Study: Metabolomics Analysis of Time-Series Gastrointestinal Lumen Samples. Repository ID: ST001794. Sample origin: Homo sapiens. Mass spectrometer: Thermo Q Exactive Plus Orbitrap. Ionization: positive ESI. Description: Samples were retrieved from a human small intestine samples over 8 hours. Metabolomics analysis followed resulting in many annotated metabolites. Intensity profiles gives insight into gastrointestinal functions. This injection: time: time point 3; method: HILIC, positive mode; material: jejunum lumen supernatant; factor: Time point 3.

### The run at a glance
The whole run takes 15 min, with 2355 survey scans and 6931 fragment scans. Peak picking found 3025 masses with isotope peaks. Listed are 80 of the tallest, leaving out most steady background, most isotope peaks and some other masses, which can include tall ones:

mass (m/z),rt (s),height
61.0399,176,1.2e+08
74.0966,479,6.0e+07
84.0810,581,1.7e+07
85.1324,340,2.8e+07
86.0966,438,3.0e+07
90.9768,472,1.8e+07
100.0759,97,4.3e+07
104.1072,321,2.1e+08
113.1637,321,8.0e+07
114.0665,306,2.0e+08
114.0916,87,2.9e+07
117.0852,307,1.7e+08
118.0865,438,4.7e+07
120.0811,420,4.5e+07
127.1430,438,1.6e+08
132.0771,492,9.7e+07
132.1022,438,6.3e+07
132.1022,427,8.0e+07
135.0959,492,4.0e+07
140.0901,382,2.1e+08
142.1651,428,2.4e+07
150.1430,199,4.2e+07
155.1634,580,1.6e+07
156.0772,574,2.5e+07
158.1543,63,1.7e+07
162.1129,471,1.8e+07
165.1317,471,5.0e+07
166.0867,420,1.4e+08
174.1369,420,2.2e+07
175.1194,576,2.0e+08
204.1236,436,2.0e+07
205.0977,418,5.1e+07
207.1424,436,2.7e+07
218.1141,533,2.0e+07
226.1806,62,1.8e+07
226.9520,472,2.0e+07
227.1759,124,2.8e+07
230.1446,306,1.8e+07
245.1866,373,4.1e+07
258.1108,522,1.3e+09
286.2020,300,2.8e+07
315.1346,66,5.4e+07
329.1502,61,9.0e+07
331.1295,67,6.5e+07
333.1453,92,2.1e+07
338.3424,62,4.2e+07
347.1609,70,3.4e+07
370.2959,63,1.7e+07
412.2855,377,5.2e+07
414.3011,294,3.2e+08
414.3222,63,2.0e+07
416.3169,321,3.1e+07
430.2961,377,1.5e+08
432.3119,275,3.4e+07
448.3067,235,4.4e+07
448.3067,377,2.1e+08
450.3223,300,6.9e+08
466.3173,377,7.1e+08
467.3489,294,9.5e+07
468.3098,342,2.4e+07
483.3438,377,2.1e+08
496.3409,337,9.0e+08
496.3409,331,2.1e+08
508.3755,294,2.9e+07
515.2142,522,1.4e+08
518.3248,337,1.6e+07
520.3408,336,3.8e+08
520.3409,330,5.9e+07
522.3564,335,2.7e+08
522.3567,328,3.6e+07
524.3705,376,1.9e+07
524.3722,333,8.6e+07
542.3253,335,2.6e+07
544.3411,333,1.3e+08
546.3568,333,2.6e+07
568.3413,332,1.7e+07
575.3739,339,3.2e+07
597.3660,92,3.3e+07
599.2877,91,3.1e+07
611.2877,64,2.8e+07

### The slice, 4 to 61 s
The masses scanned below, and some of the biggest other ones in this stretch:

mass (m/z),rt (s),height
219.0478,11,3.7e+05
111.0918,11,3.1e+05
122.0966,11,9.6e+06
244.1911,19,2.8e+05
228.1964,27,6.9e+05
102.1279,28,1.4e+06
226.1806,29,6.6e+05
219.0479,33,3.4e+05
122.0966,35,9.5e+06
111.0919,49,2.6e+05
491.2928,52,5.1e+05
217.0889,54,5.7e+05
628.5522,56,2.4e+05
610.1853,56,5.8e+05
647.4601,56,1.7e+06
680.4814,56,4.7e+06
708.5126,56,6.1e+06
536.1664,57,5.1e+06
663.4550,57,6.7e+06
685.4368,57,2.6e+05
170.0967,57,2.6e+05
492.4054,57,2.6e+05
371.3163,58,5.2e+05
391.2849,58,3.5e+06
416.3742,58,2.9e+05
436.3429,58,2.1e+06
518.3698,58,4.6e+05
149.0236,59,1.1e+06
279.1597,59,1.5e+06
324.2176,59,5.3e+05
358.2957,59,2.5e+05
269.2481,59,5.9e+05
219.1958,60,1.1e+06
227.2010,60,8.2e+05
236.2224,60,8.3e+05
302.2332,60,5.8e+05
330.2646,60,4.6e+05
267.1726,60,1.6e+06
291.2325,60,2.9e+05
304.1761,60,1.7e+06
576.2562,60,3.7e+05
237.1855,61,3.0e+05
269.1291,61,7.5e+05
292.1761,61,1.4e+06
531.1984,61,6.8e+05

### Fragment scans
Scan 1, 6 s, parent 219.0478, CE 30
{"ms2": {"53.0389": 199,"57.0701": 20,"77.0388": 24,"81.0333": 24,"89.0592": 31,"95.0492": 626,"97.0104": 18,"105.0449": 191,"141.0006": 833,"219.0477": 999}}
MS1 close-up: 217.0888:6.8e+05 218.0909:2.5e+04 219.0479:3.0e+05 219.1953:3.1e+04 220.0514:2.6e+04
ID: Peaks explained: 141.0006 C6H5O2S+, 95.0492 C6H7O+, 53.0389 C4H5+. Ion C12H11O2S+, likely [M+H]+ of C12H10O2S; structure open. Likely class: Benzene and substituted derivatives.
Structure candidates for C12H10O2S [M+H]+, most likely first:
Diphenylsulfone, O=S(=O)(c1ccccc1)c1ccccc1 0.45
not listed 0.55

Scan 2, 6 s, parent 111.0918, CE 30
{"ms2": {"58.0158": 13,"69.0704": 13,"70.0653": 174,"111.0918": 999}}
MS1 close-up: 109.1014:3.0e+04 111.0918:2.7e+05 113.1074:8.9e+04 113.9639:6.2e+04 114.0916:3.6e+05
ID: Fragments: 70.0653 C4H8N+, 69.0704 C5H9+. The ion is C6H11N2+.

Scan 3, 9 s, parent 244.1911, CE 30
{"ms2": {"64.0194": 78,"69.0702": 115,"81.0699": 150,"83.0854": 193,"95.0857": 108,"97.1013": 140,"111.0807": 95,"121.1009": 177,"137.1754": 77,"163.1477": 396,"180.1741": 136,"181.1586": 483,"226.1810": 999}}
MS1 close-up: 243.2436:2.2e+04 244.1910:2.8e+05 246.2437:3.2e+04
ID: Peaks explained: 226.1810 C13H24NO2+, 181.1586 C12H21O+. Ion C13H26NO3+, likely [M+H]+ of C13H25NO3; structure open. Likely class: Fatty Acyls.
Structure candidates for C13H25NO3 [M+H]+, most likely first:
12-formamidododecanoic acid, O=CNCCCCCCCCCCCC(=O)O 0.16
N-Undecanoylglycine, CCCCCCCCCCC(=O)NCC(=O)O 0.09
13-amino-13-oxotridecanoic acid, NC(=O)CCCCCCCCCCCC(=O)O (in silico) 0.03
not listed 0.72

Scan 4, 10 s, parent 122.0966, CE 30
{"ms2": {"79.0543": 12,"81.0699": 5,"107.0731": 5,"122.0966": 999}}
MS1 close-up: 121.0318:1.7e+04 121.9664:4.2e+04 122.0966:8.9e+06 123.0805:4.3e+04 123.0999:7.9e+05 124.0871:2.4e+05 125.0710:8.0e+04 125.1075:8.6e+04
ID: Fragment formulas: 81.0699 C6H9+, 79.0543 C6H7+. The ion is C8H12N+.

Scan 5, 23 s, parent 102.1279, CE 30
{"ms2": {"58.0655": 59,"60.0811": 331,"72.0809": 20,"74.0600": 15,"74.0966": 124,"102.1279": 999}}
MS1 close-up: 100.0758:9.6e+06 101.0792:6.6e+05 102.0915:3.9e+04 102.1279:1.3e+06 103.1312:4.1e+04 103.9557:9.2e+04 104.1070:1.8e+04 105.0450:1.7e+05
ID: Peaks explained: 74.0966 C4H12N+, 72.0809 C4H10N+, 60.0811 C3H10N+, 58.0655 C3H8N+. The ion is C6H16N+. Likely class: Organonitrogen compounds.

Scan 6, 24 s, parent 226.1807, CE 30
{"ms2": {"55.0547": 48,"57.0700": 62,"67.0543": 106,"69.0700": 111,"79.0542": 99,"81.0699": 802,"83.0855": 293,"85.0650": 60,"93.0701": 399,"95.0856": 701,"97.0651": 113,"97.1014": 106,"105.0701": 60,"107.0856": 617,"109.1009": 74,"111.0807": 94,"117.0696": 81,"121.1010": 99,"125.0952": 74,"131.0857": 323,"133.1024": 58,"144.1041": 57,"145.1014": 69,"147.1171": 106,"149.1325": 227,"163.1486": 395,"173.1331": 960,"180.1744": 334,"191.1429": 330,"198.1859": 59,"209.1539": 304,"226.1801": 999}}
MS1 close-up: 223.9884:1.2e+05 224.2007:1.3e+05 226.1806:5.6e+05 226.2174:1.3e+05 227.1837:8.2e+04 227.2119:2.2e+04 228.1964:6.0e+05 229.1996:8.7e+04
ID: Fragments: 173.1331 C13H17+, 163.1486 C12H19+, 107.0856 C8H11+, 95.0856 C7H11+, 93.0701 C7H9+, 81.0699 C6H9+. The ion is C13H24NO2+.

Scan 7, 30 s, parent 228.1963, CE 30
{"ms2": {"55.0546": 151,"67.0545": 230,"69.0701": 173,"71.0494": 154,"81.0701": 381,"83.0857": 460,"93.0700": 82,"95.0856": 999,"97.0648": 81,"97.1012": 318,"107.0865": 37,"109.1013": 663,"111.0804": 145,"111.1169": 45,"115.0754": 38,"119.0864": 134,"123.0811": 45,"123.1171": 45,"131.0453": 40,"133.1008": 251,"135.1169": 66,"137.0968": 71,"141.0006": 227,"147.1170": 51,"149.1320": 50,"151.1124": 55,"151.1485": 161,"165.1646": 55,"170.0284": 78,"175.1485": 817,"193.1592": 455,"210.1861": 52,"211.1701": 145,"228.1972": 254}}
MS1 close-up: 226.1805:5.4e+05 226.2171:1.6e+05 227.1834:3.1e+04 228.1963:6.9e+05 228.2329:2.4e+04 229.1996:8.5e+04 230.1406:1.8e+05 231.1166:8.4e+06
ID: Assigned product ions: 175.1485 C13H19+, 109.1013 C8H13+, 95.0856 C7H11+. The ion is C13H26NO2+. Likely class: Fatty Acyls.

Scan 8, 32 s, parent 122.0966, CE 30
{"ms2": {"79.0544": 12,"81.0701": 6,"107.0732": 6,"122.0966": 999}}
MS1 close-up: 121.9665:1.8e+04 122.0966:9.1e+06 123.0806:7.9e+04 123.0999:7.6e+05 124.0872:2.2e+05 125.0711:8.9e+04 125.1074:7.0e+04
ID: The ion is C8H12N+.

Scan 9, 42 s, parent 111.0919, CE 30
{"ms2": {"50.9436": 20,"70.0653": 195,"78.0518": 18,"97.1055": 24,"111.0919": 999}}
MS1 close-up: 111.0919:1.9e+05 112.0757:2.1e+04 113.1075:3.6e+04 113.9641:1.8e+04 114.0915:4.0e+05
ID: The ion is C6H11N2+.

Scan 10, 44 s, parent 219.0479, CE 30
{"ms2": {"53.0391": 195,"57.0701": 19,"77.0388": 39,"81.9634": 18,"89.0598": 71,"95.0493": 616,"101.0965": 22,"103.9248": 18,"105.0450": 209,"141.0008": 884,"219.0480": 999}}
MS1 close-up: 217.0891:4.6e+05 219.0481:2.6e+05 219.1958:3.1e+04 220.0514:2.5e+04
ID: Assigned ions: 141.0008 C6H5O2S+, 95.0493 C6H7O+, 77.0388 C6H5+, 53.0391 C4H5+. Ion C12H11O2S+, likely [M+H]+ of C12H10O2S; structure open. Likely class: Benzene and substituted derivatives.
Structure candidates for C12H10O2S [M+H]+, most likely first:
Diphenylsulfone, O=S(=O)(c1ccccc1)c1ccccc1 0.45
not listed 0.55

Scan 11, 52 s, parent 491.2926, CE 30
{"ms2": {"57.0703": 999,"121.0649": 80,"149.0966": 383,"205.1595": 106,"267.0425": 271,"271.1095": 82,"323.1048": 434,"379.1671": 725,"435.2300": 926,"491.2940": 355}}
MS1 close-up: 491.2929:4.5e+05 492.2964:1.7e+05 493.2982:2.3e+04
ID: Assigned product ions: 435.2300 C24H36O5P+, 379.1671 C20H28O5P+, 323.1048 C16H20O5P+, 57.0703 C4H9+. Ion C28H44O5P+, likely [M+H]+ of C28H43O5P; structure open.

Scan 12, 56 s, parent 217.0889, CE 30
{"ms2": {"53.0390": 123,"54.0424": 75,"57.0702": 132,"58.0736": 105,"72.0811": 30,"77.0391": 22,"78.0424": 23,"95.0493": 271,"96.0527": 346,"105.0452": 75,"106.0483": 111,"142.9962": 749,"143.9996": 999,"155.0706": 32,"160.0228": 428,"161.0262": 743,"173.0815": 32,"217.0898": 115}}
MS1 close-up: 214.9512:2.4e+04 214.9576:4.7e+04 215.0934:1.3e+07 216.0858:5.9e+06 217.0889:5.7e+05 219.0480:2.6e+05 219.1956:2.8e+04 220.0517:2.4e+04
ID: Probably not a sample metabolite as such: magnesium adduct ion, MgC4H16N3O4Na+.

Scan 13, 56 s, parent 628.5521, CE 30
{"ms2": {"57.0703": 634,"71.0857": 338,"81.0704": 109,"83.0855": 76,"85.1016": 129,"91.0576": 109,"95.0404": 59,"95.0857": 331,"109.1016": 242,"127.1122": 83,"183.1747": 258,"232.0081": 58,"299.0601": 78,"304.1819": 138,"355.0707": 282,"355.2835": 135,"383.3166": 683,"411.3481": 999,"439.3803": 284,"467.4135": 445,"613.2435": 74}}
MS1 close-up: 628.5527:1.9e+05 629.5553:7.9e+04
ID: Fragments: 411.3481 C25H47O4+, 383.3166 C23H43O4+, 71.0857 C5H11+, 57.0703 C4H9+. triacylglycerol; TG 34:0; C37H70O6; [M+NH4]+. Only the total of carbons and double bonds is known.

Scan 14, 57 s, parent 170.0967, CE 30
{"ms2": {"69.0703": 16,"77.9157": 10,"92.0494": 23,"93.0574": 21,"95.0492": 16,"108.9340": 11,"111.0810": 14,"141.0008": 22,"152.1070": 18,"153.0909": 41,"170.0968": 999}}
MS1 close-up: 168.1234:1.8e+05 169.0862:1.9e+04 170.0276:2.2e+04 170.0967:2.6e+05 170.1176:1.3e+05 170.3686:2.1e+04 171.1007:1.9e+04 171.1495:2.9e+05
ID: The ion is C12H12N+.

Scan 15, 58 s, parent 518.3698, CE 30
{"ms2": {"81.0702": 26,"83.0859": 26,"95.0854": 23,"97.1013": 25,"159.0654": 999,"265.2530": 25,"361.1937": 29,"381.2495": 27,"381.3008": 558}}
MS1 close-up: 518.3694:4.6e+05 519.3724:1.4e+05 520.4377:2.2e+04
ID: Peaks explained: 381.3008 C23H41O4+, 159.0654 C7H11O4+. The ion is C27H52NO8+.

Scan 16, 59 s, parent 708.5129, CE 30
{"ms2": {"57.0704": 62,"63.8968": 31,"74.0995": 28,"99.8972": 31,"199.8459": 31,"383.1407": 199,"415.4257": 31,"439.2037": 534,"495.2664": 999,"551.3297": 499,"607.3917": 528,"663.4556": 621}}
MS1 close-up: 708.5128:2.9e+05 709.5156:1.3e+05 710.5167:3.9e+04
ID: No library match. Candidate ion formulas, none certain: C44H71NO4P+, score 0.26. Losses from the precursor: C2H7N to 663.4556. Fragments with one fitting formula: 57.0704 C4H9+.

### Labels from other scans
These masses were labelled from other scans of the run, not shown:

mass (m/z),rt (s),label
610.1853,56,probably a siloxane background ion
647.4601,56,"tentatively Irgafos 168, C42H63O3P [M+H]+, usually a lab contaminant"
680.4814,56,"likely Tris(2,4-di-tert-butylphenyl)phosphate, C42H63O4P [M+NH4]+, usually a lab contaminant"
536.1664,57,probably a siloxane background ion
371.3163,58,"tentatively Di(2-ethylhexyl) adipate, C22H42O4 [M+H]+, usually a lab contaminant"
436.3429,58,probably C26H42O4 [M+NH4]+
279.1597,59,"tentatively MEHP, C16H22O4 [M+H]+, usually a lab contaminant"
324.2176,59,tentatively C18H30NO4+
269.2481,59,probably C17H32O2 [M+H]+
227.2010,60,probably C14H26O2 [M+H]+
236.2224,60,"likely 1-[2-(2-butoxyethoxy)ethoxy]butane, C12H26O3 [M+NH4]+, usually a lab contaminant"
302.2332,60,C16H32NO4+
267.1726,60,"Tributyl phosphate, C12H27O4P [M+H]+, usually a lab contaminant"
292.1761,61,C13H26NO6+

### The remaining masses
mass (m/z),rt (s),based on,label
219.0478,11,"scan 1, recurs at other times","probably C12H10O2S [M+H]+ (perhaps background, or a peak's tail)"
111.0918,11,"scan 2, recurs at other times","C6H11N2+ (perhaps background, or a peak's tail)"
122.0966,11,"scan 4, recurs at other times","C8H12N+ (perhaps background, or a peak's tail)"
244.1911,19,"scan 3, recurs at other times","probably C13H25NO3 [M+H]+ (perhaps background, or a peak's tail)"
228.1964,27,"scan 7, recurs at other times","C13H26NO2+ (perhaps background, or a peak's tail)"
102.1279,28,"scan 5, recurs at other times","C6H16N+ (perhaps background, or a peak's tail)"
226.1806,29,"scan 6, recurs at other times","C13H24NO2+ (perhaps background, or a peak's tail)"
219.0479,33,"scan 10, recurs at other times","probably C12H10O2S [M+H]+ (perhaps background, or a peak's tail)"
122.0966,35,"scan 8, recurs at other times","C8H12N+ (perhaps background, or a peak's tail)"
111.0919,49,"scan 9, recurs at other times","C6H11N2+ (perhaps background, or a peak's tail)"
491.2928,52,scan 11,probably C28H43O5P [M+H]+
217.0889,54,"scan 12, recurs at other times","probably a magnesium adduct ion (perhaps background, or a peak's tail)"
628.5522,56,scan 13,"TG 34:0, C37H70O6 [M+NH4]+"
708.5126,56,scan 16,unknown
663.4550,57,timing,"probably [M+H]+ of the molecule that gives 680.4814 (likely Tris(2,4-di-tert-butylphenyl)phosphate), usually a lab contaminant"
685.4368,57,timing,"probably [M+Na]+ of the molecule that gives 680.4814 (likely Tris(2,4-di-tert-butylphenyl)phosphate), usually a lab contaminant"
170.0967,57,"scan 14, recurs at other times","probably C12H12N+ (perhaps background, or a peak's tail)"
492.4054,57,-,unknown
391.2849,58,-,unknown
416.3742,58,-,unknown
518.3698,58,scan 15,C27H52NO8+
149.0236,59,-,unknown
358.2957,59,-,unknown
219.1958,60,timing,"probably [M+H]+ of the molecule that gives 236.2224 (likely 1-[2-(2-butoxyethoxy)ethoxy]butane), usually a lab contaminant"
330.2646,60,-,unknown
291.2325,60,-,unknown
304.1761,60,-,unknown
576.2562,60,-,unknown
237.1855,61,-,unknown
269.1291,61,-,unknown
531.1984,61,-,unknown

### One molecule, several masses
- At 56 s, 3 masses probably come from one molecule, likely Tris(2,4-di-tert-butylphenyl)phosphate (C42H63O4P), usually a lab contaminant: 680.4814 [M+NH4]+, 663.4550 [M+H]+ and 685.4368 [M+Na]+.
- At 60 s, 2 masses probably come from one molecule, likely 1-[2-(2-butoxyethoxy)ethoxy]butane (C12H26O3), usually a lab contaminant: 236.2224 [M+NH4]+ and 219.1958 [M+H]+.